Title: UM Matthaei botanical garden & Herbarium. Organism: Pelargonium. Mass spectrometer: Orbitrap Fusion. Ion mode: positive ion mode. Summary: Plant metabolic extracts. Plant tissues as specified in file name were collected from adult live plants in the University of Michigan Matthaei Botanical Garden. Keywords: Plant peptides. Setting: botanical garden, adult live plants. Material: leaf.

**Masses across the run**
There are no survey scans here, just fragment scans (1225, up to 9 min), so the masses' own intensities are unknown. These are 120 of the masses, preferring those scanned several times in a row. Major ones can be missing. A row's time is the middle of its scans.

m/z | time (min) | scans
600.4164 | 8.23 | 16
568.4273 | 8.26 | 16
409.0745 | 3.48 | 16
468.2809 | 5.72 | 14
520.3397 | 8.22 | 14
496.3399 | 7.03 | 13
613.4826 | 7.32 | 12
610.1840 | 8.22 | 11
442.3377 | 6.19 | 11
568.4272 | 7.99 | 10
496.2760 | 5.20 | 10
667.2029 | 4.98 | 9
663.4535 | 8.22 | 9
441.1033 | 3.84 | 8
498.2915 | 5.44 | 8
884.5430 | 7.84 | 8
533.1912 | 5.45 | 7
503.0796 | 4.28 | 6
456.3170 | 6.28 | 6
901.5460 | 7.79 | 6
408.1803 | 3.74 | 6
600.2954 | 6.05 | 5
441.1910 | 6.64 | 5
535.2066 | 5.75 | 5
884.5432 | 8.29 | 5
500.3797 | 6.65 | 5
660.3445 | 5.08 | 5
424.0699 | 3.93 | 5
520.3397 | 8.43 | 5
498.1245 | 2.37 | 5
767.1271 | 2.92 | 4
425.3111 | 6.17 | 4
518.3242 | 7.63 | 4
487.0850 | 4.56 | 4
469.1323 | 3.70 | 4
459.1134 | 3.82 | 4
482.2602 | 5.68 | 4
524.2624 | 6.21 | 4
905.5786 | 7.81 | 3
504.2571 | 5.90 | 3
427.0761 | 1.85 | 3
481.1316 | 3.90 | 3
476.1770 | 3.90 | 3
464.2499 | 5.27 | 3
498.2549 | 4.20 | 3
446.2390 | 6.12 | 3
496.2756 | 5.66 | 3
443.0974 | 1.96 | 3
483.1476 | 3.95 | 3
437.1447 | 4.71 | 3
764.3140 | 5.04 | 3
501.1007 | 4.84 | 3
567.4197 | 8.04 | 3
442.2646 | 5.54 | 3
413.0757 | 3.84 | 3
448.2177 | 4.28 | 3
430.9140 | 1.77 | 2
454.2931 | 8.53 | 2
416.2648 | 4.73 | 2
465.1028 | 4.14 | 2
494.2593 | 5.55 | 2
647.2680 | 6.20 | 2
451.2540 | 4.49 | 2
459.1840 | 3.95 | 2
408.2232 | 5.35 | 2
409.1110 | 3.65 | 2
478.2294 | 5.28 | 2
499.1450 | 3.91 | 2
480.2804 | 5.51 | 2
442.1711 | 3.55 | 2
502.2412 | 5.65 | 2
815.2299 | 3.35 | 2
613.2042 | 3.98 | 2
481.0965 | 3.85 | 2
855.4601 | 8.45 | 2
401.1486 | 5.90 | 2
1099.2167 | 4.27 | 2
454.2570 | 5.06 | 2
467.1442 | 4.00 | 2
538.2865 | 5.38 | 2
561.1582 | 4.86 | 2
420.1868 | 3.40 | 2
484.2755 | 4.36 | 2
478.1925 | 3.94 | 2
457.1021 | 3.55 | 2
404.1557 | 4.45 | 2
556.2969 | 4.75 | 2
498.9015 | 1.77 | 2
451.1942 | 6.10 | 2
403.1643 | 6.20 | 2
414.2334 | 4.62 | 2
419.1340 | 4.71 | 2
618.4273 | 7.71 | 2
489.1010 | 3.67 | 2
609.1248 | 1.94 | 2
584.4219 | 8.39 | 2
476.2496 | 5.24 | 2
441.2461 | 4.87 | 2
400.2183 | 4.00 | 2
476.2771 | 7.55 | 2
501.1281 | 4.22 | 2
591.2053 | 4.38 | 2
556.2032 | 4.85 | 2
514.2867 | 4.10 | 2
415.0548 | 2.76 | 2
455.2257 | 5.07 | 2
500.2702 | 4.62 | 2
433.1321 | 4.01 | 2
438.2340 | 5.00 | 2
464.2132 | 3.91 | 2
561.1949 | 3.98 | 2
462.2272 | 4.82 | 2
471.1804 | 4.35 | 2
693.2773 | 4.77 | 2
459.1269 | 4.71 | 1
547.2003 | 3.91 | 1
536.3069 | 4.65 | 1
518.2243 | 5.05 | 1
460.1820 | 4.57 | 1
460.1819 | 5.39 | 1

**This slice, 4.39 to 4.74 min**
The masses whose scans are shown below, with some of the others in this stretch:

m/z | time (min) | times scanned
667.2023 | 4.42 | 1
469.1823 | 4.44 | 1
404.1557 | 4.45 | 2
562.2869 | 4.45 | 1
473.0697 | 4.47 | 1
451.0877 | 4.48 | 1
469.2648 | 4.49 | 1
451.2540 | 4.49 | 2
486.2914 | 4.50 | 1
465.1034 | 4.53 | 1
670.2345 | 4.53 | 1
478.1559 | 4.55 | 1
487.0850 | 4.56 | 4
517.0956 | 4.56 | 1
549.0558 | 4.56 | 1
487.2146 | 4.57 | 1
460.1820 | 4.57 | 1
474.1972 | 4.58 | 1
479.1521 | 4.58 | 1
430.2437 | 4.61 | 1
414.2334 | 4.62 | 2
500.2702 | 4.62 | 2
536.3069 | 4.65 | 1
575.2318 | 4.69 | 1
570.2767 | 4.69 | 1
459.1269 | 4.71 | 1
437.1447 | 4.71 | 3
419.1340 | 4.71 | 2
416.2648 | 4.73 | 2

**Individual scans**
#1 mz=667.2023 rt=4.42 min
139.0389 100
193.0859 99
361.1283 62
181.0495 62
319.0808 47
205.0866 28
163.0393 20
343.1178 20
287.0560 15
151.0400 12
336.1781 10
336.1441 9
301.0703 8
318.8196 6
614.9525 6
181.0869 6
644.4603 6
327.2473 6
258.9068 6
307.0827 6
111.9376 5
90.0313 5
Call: Likely formula C34H34O14 ([M+H]+, ion C34H35O14+). Estimated probability 0.97.
Peak assignments: 139.0389 = C7H7O3+; 151.0400 = C8H7O3+; 163.0393 = C9H7O3+; 181.0495 = C9H9O4+; 181.0869 = C10H13O3+; 193.0859 = C11H13O3+; 205.0866 = C12H13O3+; 287.0560 = C15H11O6+; 301.0703 = C16H13O6+; 307.0827 = C15H15O7+; 319.0808 = C16H15O7+; 343.1178 = C19H19O6+; 361.1283 = C19H21O7+

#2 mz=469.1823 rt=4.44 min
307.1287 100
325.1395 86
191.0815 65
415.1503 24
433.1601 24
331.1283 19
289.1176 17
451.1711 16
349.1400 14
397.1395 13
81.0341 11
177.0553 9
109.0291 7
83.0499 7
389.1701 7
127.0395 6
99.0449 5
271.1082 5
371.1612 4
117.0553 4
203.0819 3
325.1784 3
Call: Tentative composition C21H29N2O10+. Estimated probability 0.85.
Peak assignments: 81.0341 = C5H5O+; 83.0499 = C5H7O+; 99.0449 = C5H7O2+; 109.0291 = C6H5O2+; 127.0395 = C6H7O3+; 177.0553 = C10H9O3+; 191.0815 = C10H11N2O2+; 271.1082 = C15H15N2O3+ (loss of C6H14O7); 289.1176 = C15H17N2O4+ (loss of C6H12O6); 307.1287 = C15H19N2O5+ (loss of C6H10O5); 325.1395 = C15H21N2O6+ (loss of C6H8O4); 331.1283 = C17H19N2O5+ (loss of C4H10O5); 349.1400 = C17H21N2O6+ (loss of C4H8O4); 371.1612 = C20H23N2O5+; 389.1701 = C20H25N2O6+ (loss of CH4O4); 397.1395 = C21H21N2O6+; 415.1503 = C21H23N2O7+ (loss of 3 H2O); 433.1601 = C21H25N2O8+ (loss of 2 H2O); 451.1711 = C21H27N2O9+ (loss of H2O)

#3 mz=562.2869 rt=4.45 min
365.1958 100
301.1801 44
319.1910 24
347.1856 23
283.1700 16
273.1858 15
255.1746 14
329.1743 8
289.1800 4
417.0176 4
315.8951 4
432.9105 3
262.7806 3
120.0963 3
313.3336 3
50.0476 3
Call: Likely formula C26H40O12 ([M+NH4]+, ion C26H44NO12+). Estimated probability 0.87.
Ranked candidates for C26H40O12 [M+NH4]+: CC1=C(C(C)C)CC2(O)C1(O)C1OC(=O)CC2(COC2OC(CO)C(O)C(O)C2O)C2(O)CCC(C)C12O, p=0.07; CC1=C(C(C)COC2OC(CO)C(O)C(O)C2O)CC2(O)C3(C)CC(=O)OC4C(C)CCC3(O)C4(O)C12O, p=0.03; something else, p=0.90
Peak assignments: 255.1746 = C18H23O+; 273.1858 = C18H25O2+; 283.1700 = C19H23O2+; 301.1801 = C19H25O3+; 319.1910 = C19H27O4+; 365.1958 = C20H29O6+ (loss of C6H15NO6)

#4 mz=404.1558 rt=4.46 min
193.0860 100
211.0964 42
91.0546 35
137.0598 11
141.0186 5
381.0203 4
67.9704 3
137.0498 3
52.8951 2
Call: Likely formula C17H22O10 ([M+NH4]+, ion C17H26NO10+). Estimated probability 1.00.
Ranked candidates for C17H22O10 [M+NH4]+: O=C(Cc1ccccc1)OCC(CO)OC1OC(C(=O)O)C(O)C(O)C1O (in silico), p=0.07; O=C(Cc1ccccc1)OCC(O)COC1OC(C(=O)O)C(O)C(O)C1O (in silico), p=0.04; something else, p=0.89
Peak assignments: 91.0546 = C7H7+; 137.0598 = C8H9O2+; 141.0186 = C6H5O4+; 193.0860 = C11H13O3+; 211.0964 = C11H15O4+ (loss of C6H11NO6)

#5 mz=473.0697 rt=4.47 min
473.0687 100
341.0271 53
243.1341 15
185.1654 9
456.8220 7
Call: Tentative composition C20H18NaO12+. Estimated probability 0.80.
Peak assignments: 341.0271 = C15H10NaO8+ (loss of C5H8O4); 473.0687 = C20H18NaO12+ precursor

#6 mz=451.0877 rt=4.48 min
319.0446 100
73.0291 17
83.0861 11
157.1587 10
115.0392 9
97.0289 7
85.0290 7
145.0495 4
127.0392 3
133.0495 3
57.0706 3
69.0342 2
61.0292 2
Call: Ion formula C20H19O12+; adduct and structure open. Estimated probability 1.00.
Peak assignments: 73.0291 = C3H5O2+; 83.0861 = C6H11+; 85.0290 = C4H5O2+; 97.0289 = C5H5O2+; 115.0392 = C5H7O3+; 319.0446 = C15H11O8+ (loss of C5H8O4)

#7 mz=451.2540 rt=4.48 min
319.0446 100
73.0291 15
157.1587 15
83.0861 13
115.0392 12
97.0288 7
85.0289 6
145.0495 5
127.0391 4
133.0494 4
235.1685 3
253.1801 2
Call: Ion formula C21H39O10+; adduct and structure open. Much of the strong signal is not assigned to this ion.

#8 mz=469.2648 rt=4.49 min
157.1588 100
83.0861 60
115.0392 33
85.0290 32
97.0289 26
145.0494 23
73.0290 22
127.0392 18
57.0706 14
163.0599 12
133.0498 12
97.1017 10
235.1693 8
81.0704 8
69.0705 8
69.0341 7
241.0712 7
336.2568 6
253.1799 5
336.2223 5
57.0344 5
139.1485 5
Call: Likely formula C21H40O11 ([M+H]+, ion C21H41O11+). Estimated probability 0.94.
Peak assignments: 57.0344 = C3H5O+; 57.0706 = C4H9+; 69.0341 = C4H5O+; 69.0705 = C5H9+; 73.0290 = C3H5O2+; 81.0704 = C6H9+; 83.0861 = C6H11+; 85.0290 = C4H5O2+; 97.0289 = C5H5O2+; 97.1017 = C7H13+; 115.0392 = C5H7O3+; 127.0392 = C6H7O3+; 133.0498 = C5H9O4+; 139.1485 = C10H19+; 145.0494 = C6H9O4+; 157.1588 = C10H21O+; 163.0599 = C6H11O5+; 235.1693 = C15H23O2+; 241.0712 = C11H13O6+; 253.1799 = C15H25O3+

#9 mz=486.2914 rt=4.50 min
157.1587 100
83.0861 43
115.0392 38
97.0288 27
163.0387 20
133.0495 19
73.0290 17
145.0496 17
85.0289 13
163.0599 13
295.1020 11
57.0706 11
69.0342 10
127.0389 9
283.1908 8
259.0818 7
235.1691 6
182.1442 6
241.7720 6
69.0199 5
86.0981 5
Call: Comes out with scan 8, and together they fit one molecule, C21H40O11, as [M+H]+ there and [M+NH4]+ here. The ion is then C21H44NO11+.
Peak assignments: 57.0706 = C4H9+; 69.0342 = C4H5O+; 73.0290 = C3H5O2+; 83.0861 = C6H11+; 85.0289 = C4H5O2+; 97.0288 = C5H5O2+; 115.0392 = C5H7O3+; 127.0389 = C6H7O3+; 133.0495 = C5H9O4+; 145.0496 = C6H9O4+; 157.1587 = C10H21O+; 163.0387 = C9H7O3+; 163.0599 = C6H11O5+; 235.1691 = C15H23O2+; 259.0818 = C11H15O7+

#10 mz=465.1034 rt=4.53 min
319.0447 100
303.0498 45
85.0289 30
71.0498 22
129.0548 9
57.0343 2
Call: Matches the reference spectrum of Myricitrin. Formula C21H20O12, ion [M+H]+, structure CC1OC(Oc2c(-c3cc(O)c(O)c(O)c3)oc3cc(O)cc(O)c3c2=O)C(O)C(O)C1O. Regioisomers cannot be ruled out by MS2.
Peak assignments: 57.0343 = C3H5O+; 71.0498 = C4H7O+; 85.0289 = C4H5O2+; 129.0548 = C6H9O3+; 303.0498 = C15H11O7+ (loss of C6H10O5); 319.0447 = C15H11O8+ (loss of C6H10O4)

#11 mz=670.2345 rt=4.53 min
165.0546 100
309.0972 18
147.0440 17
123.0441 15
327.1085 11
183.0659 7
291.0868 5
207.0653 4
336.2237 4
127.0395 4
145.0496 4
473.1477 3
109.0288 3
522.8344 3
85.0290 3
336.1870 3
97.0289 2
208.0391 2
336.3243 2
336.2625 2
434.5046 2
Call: Likely formula C30H36O16 ([M+NH4]+, ion C30H40NO16+). Estimated probability 0.98.
Peak assignments: 123.0441 = C7H7O2+; 147.0440 = C9H7O2+; 165.0546 = C9H9O3+; 183.0659 = C9H11O4+; 207.0653 = C11H11O4+; 291.0868 = C15H15O6+; 309.0972 = C15H17O7+; 327.1085 = C15H19O8+

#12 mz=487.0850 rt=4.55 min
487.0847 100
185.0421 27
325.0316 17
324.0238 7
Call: Appears at about the same time as scan 10, and the two masses fit one molecule, C21H20O12, as [M+H]+ there and [M+Na]+ here. Going by this scan only: [M+Na]+ of C21H20O12; a weak lead is Hyperoside, O=c1c(OC2OC(CO)C(O)C(O)C2O)c(-c2ccc(O)c(O)c2)oc2cc(O)cc(O)c12 or something close to it. Estimated probability 0.65.
Peak assignments: 185.0421 = C6H10NaO5+; 324.0238 = C15H9NaO7+•; 325.0316 = C15H10NaO7+ (loss of C6H10O5); 487.0847 = C21H20NaO12+ precursor

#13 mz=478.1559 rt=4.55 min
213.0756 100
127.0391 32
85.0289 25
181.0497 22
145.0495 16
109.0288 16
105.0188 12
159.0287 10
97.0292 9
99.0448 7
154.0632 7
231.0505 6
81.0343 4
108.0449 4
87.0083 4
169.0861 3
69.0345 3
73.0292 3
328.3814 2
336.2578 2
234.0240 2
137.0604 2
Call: Likely formula C19H24O13 ([M+NH4]+, ion C19H28NO13+). Estimated probability 0.99.
Ranked candidates for C19H24O13 [M+NH4]+: COC(=O)c1cc(OC)c(OC2OC(COC(=O)CC(=O)O)C(O)C(O)C2O)c(OC)c1 (in silico), p=0.19; something else, p=0.81
Peak assignments: 81.0343 = C5H5O+; 85.0289 = C4H5O2+; 87.0083 = C3H3O3+; 97.0292 = C5H5O2+; 99.0448 = C5H7O2+; 105.0188 = C3H5O4+; 109.0288 = C6H5O2+; 127.0391 = C6H7O3+; 145.0495 = C6H9O4+; 159.0287 = C6H7O5+; 181.0497 = C9H9O4+; 213.0756 = C10H13O5+; 231.0505 = C9H11O7+

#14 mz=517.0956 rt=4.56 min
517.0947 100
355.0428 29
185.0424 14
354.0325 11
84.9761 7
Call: [M+Na]+ of C22H22O13; a weak lead is Laricitrin 3-O-glucoside, COc1cc(-c2oc3cc(O)cc(O)c3c(=O)c2OC2OC(CO)C(O)C(O)C2O)cc(O)c1O or something close to it. Estimated probability 0.51.
Ranked candidates for C22H22O13 [M+Na]+: Laricitrin 3-O-glucoside, COc1cc(-c2oc3cc(O)cc(O)c3c(=O)c2OC2OC(CO)C(O)C(O)C2O)cc(O)c1O, p=0.11; COc1c(O)cc2oc(-c3ccc(O)c(O)c3)c(OC3OC(CO)C(O)C(O)C3O)c(=O)c2c1O, p=0.03; something else, p=0.86
Peak assignments: 185.0424 = C6H10NaO5+; 355.0428 = C16H12NaO8+ (loss of C6H10O5); 517.0947 = C22H22NaO13+ precursor

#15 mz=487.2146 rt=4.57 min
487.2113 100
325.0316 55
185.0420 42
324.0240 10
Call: Tentative composition C21H36NaO11+. This scan alone may not settle the call.

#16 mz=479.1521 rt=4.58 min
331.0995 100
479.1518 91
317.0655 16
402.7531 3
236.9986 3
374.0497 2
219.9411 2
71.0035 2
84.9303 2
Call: Tentative composition C21H28NaO11+. Estimated probability 0.74.
Ranked candidates for C21H28O11 [M+Na]+: CC1OC(OCC2OC(OC(=O)C=Cc3ccccc3)C(O)C(O)C2O)C(O)C(O)C1O, p=0.14; something else, p=0.86
Peak assignments: 331.0995 = C12H20NaO9+ (loss of C9H8O2); 479.1518 = C21H28NaO11+ precursor

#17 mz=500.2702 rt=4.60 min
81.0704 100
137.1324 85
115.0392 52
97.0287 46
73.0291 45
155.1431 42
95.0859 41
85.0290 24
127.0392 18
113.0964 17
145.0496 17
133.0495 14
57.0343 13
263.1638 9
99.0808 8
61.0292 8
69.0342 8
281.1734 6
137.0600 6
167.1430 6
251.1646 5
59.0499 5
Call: Likely formula C21H38O12 ([M+NH4]+, ion C21H42NO12+). Estimated probability 0.98.
Peak assignments: 57.0343 = C3H5O+; 59.0499 = C3H7O+; 61.0292 = C2H5O2+; 69.0342 = C4H5O+; 73.0291 = C3H5O2+; 81.0704 = C6H9+; 85.0290 = C4H5O2+; 95.0859 = C7H11+; 97.0287 = C5H5O2+; 99.0808 = C6H11O+; 113.0964 = C7H13O+; 115.0392 = C5H7O3+; 127.0392 = C6H7O3+; 133.0495 = C5H9O4+; 137.0600 = C8H9O2+; 137.1324 = C10H17+; 145.0496 = C6H9O4+; 155.1431 = C10H19O+; 167.1430 = C11H19O+; 251.1646 = C15H23O3+; 263.1638 = C16H23O3+

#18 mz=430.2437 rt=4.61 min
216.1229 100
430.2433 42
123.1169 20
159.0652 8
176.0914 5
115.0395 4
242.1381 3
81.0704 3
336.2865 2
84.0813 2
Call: [M+H]+ of C21H35NO8, probably COC(=O)CCC(=O)OCCN1C(C)(C)CC(OC(=O)CCC(=O)OC)CC1(C)C. Estimated probability 0.77.
Ranked candidates for C21H35NO8 [M+H]+: COC(=O)CCC(=O)OCCN1C(C)(C)CC(OC(=O)CCC(=O)OC)CC1(C)C, p=0.77; something else, p=0.23
Peak assignments: 123.1169 = C9H15+; 159.0652 = C7H11O4+ from *CCOC(=O)CCC(=O)OC; 176.0914 = C7H14NO4+; 216.1229 = C10H18NO4+; 430.2433 = C21H36NO8+ precursor

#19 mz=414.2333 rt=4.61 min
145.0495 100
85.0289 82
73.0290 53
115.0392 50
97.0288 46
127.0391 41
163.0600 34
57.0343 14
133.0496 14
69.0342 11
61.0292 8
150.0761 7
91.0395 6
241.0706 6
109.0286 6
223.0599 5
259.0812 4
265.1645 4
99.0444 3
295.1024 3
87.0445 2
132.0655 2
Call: [M+NH4]+ of C17H32O10; a weak lead is hexyl 6-O-pentopyranosylhexopyranoside, CCCCCCOC1OC(COC2OCC(O)C(O)C2O)C(O)C(O)C1O or something close to it. Estimated probability 0.53.
Ranked candidates for C17H32O10 [M+NH4]+: hexyl 6-O-pentopyranosylhexopyranoside, CCCCCCOC1OC(COC2OCC(O)C(O)C2O)C(O)C(O)C1O, p=0.42; 1-Hexanol arabinosylglucoside, CCCCCCOC1OC(COC2OC(CO)C(O)C2O)C(O)C(O)C1O, p=0.09; something else, p=0.49
Peak assignments: 57.0343 = C3H5O+; 61.0292 = C2H5O2+; 69.0342 = C4H5O+; 73.0290 = C3H5O2+; 85.0289 = C4H5O2+; 91.0395 = C3H7O3+; 97.0288 = C5H5O2+; 109.0286 = C6H5O2+; 115.0392 = C5H7O3+; 127.0391 = C6H7O3+; 133.0496 = C5H9O4+; 145.0495 = C6H9O4+; 150.0761 = C5H12NO4+; 163.0600 = C6H11O5+; 223.0599 = C11H11O5+

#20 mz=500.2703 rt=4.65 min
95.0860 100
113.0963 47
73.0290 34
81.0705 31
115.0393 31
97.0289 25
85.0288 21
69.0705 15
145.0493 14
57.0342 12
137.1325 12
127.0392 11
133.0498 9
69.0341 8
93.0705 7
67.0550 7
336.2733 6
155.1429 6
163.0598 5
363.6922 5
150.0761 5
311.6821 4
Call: Likely formula C21H38O12 ([M+NH4]+, ion C21H42NO12+). Estimated probability 0.97.
Peak assignments: 57.0342 = C3H5O+; 67.0550 = C5H7+; 69.0341 = C4H5O+; 69.0705 = C5H9+; 73.0290 = C3H5O2+; 81.0705 = C6H9+; 85.0288 = C4H5O2+; 93.0705 = C7H9+; 95.0860 = C7H11+; 97.0289 = C5H5O2+; 113.0963 = C7H13O+; 115.0393 = C5H7O3+; 127.0392 = C6H7O3+; 133.0498 = C5H9O4+; 137.1325 = C10H17+; 145.0493 = C6H9O4+; 150.0761 = C5H12NO4+; 155.1429 = C10H19O+; 163.0598 = C6H11O5+

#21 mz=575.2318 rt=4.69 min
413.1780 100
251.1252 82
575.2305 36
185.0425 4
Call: Likely formula C24H40O14 ([M+Na]+, ion C24H40NaO14+). Estimated probability 0.98.
Peak assignments: 251.1252 = C12H20NaO4+; 413.1780 = C18H30NaO9+ (loss of C6H10O5); 575.2305 = C24H40NaO14+ precursor

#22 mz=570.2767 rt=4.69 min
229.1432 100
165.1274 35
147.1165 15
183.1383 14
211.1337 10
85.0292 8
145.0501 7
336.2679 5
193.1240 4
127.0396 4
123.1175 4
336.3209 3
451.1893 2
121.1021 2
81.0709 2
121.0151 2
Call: Comes out with scan 21, and together they fit one molecule, C24H40O14, as [M+Na]+ there and [M+NH4]+ here. So this ion is probably C24H44NO14+.
Peak assignments: 85.0292 = C4H5O2+; 145.0501 = C6H9O4+; 147.1165 = C11H15+; 165.1274 = C11H17O+; 183.1383 = C11H19O2+; 211.1337 = C12H19O3+; 229.1432 = C12H21O4+

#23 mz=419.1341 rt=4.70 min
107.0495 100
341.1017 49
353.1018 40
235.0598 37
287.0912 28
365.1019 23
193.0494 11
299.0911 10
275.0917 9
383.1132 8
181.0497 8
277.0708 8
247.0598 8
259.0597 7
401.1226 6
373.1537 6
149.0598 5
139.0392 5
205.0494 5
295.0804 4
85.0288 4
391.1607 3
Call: [M+H-H2O]+ of C21H24O10; probably Nothofagin, O=C(CCc1ccc(O)cc1)c1c(O)cc(O)c(C2OC(CO)C(O)C(O)C2O)c1O or a near isomer. Estimated probability 0.82.
Ranked candidates for C21H24O10 [M+H-H2O]+: Nothofagin, O=C(CCc1ccc(O)cc1)c1c(O)cc(O)c(C2OC(CO)C(O)C(O)C2O)c1O, p=0.36; Phloridzin, O=C(CCc1ccc(O)cc1)c1c(O)cc(O)cc1OC1OC(CO)C(O)C(O)C1O, p=0.04; something else, p=0.60
Peak assignments: 107.0495 = C7H7O+; 139.0392 = C7H7O3+; 149.0598 = C9H9O2+; 181.0497 = C9H9O4+; 193.0494 = C10H9O4+; 205.0494 = C11H9O4+; 235.0598 = C12H11O5+ (loss of C9H12O4); 247.0598 = C13H11O5+ (loss of C8H12O4); 259.0597 = C14H11O5+ (loss of C7H12O4); 275.0917 = C15H15O5+ (loss of C6H8O4); 277.0708 = C14H13O6+ (loss of C7H10O3); 287.0912 = C16H15O5+ (loss of C5H8O4); 295.0804 = C14H15O7+ (loss of C7H8O2); 299.0911 = C17H15O5+ (loss of C4H8O4); 341.1017 = C19H17O6+ (loss of C2H6O3); 353.1018 = C20H17O6+; 365.1019 = C21H17O6+ (loss of 3 H2O); 383.1132 = C21H19O7+ (loss of 2 H2O); 401.1226 = C21H21O8+ (loss of H2O)

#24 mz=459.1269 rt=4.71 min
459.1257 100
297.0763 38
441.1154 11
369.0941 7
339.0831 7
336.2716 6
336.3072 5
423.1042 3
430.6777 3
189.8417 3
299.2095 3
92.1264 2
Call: [M+Na]+ of C21H24O10; a weak lead is Phloridzin, O=C(CCc1ccc(O)cc1)c1c(O)cc(O)cc1OC1OC(CO)C(O)C(O)C1O or something close to it. Estimated probability 0.56.
Ranked candidates for C21H24O10 [M+Na]+: Phloridzin, O=C(CCc1ccc(O)cc1)c1c(O)cc(O)cc1OC1OC(CO)C(O)C(O)C1O, p=0.38; Nothofagin, O=C(CCc1ccc(O)cc1)c1c(O)cc(O)c(C2OC(CO)C(O)C(O)C2O)c1O, p=0.07; something else, p=0.55
Peak assignments: 297.0763 = C17H13O5+; 339.0831 = C17H16NaO6+ (loss of C4H8O4); 369.0941 = C18H18NaO7+ (loss of C3H6O3); 441.1154 = C21H22NaO9+ (loss of H2O); 459.1257 = C21H24NaO10+ precursor

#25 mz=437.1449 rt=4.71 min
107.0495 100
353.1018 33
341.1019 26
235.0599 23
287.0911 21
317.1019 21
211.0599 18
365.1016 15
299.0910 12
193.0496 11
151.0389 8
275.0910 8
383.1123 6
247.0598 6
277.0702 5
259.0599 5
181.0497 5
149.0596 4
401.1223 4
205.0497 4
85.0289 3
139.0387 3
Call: Elutes with scan 23, and the two masses fit one molecule, C21H24O10, as [M+H-H2O]+ there and [M+H]+ here. [M+H]+ of C21H24O10; probably Nothofagin, O=C(CCc1ccc(O)cc1)c1c(O)cc(O)c(C2OC(CO)C(O)C(O)C2O)c1O or a near isomer. Estimated probability 0.74. Class: Linear 1,3-diarylpropanoids.
Ranked candidates for C21H24O10 [M+H]+: Nothofagin, O=C(CCc1ccc(O)cc1)c1c(O)cc(O)c(C2OC(CO)C(O)C(O)C2O)c1O, p=0.47; Phloridzin, O=C(CCc1ccc(O)cc1)c1c(O)cc(O)cc1OC1OC(CO)C(O)C(O)C1O, p=0.03; something else, p=0.50
Peak assignments: 107.0495 = C7H7O+; 149.0596 = C9H9O2+; 151.0389 = C8H7O3+; 181.0497 = C9H9O4+; 193.0496 = C10H9O4+; 211.0599 = C10H11O5+; 235.0599 = C12H11O5+; 247.0598 = C13H11O5+ (loss of C8H14O5); 259.0599 = C14H11O5+ (loss of C7H14O5); 275.0910 = C15H15O5+ (loss of C6H10O5); 277.0702 = C14H13O6+ (loss of C7H12O4); 287.0911 = C16H15O5+ (loss of C5H10O5); 299.0910 = C17H15O5+ (loss of C4H10O5); 317.1019 = C17H17O6+ (loss of C4H8O4); 341.1019 = C19H17O6+; 353.1018 = C20H17O6+; 365.1016 = C21H17O6+; 383.1123 = C21H19O7+ (loss of 3 H2O); 401.1223 = C21H21O8+ (loss of 2 H2O)

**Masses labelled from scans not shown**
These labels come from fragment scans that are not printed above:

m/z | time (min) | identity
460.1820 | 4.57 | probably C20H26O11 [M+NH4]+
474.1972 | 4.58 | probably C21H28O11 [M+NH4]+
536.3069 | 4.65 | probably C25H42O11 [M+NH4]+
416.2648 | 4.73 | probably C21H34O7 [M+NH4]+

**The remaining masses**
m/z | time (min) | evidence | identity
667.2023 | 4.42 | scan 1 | probably C34H34O14 [M+H]+
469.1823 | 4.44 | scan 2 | tentatively C21H29N2O10+
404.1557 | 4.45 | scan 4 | probably C17H22O10 [M+NH4]+
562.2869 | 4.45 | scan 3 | probably C26H40O12 [M+NH4]+
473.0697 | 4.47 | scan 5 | tentatively C20H18NaO12+
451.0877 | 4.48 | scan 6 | C20H19O12+
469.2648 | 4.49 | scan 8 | probably C21H40O11 [M+H]+
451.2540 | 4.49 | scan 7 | probably C21H39O10+ (the spectrum may be mixed)
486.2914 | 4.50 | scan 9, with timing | probably [M+NH4]+ of the molecule that gives 469.2648 (C21H40O11)
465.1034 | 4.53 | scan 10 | putatively Myricitrin or an isomer, C21H20O12 [M+H]+
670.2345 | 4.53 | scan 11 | probably C30H36O16 [M+NH4]+
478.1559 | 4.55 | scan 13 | probably C19H24O13 [M+NH4]+
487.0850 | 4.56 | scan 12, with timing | tentatively Hyperoside or an isomer, C21H20O12 [M+Na]+, though it may just be [M+Na]+ of the molecule that gives 465.1034 (putatively Myricitrin or an isomer)
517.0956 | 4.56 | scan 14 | tentatively Laricitrin 3-O-glucoside or an isomer, C22H22O13 [M+Na]+
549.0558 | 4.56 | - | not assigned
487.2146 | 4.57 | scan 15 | tentatively C21H36NaO11+
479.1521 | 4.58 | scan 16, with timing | probably [M+Na]+ of the molecule that gives 474.1972 (C21H28O11)
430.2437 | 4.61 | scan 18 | likely COC(=O)CCC(=O)OCCN1C(C)(C)CC(OC(=O)CCC(=O)OC)CC1(C)C, C21H35NO8 [M+H]+, usually a lab contaminant
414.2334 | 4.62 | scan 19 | tentatively hexyl 6-O-pentopyranosylhexopyranoside or an isomer, C17H32O10 [M+NH4]+
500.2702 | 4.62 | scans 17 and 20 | probably C21H38O12 [M+NH4]+
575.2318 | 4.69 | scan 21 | probably C24H40O14 [M+Na]+
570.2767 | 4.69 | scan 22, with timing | probably [M+NH4]+ of the molecule that gives 575.2318 (C24H40O14)
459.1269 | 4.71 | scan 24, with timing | tentatively Phloridzin or an isomer, C21H24O10 [M+Na]+, though it may just be [M+Na]+ of the molecule that gives 437.1447 (likely Nothofagin or an isomer)
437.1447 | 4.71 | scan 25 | likely Nothofagin or an isomer, C21H24O10 [M+H]+
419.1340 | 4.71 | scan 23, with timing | probably [M+H-H2O]+ of the molecule that gives 437.1447 (likely Nothofagin or an isomer)

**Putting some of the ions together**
- At 4.49 min, 2 masses probably come from one molecule, C21H40O11: 469.2648 [M+H]+ and 486.2914 [M+NH4]+.
- At 4.58 min, 2 masses probably come from one molecule, C21H28O11: 474.1972 [M+NH4]+ and 479.1521 [M+Na]+.
- At 4.69 min, 2 masses probably come from one molecule, C24H40O14: 575.2318 [M+Na]+ and 570.2767 [M+NH4]+.
- At 4.71 min, 2 masses probably come from one molecule, likely Nothofagin or an isomer (C21H24O10): 437.1447 [M+H]+ and 419.1340 [M+H-H2O]+.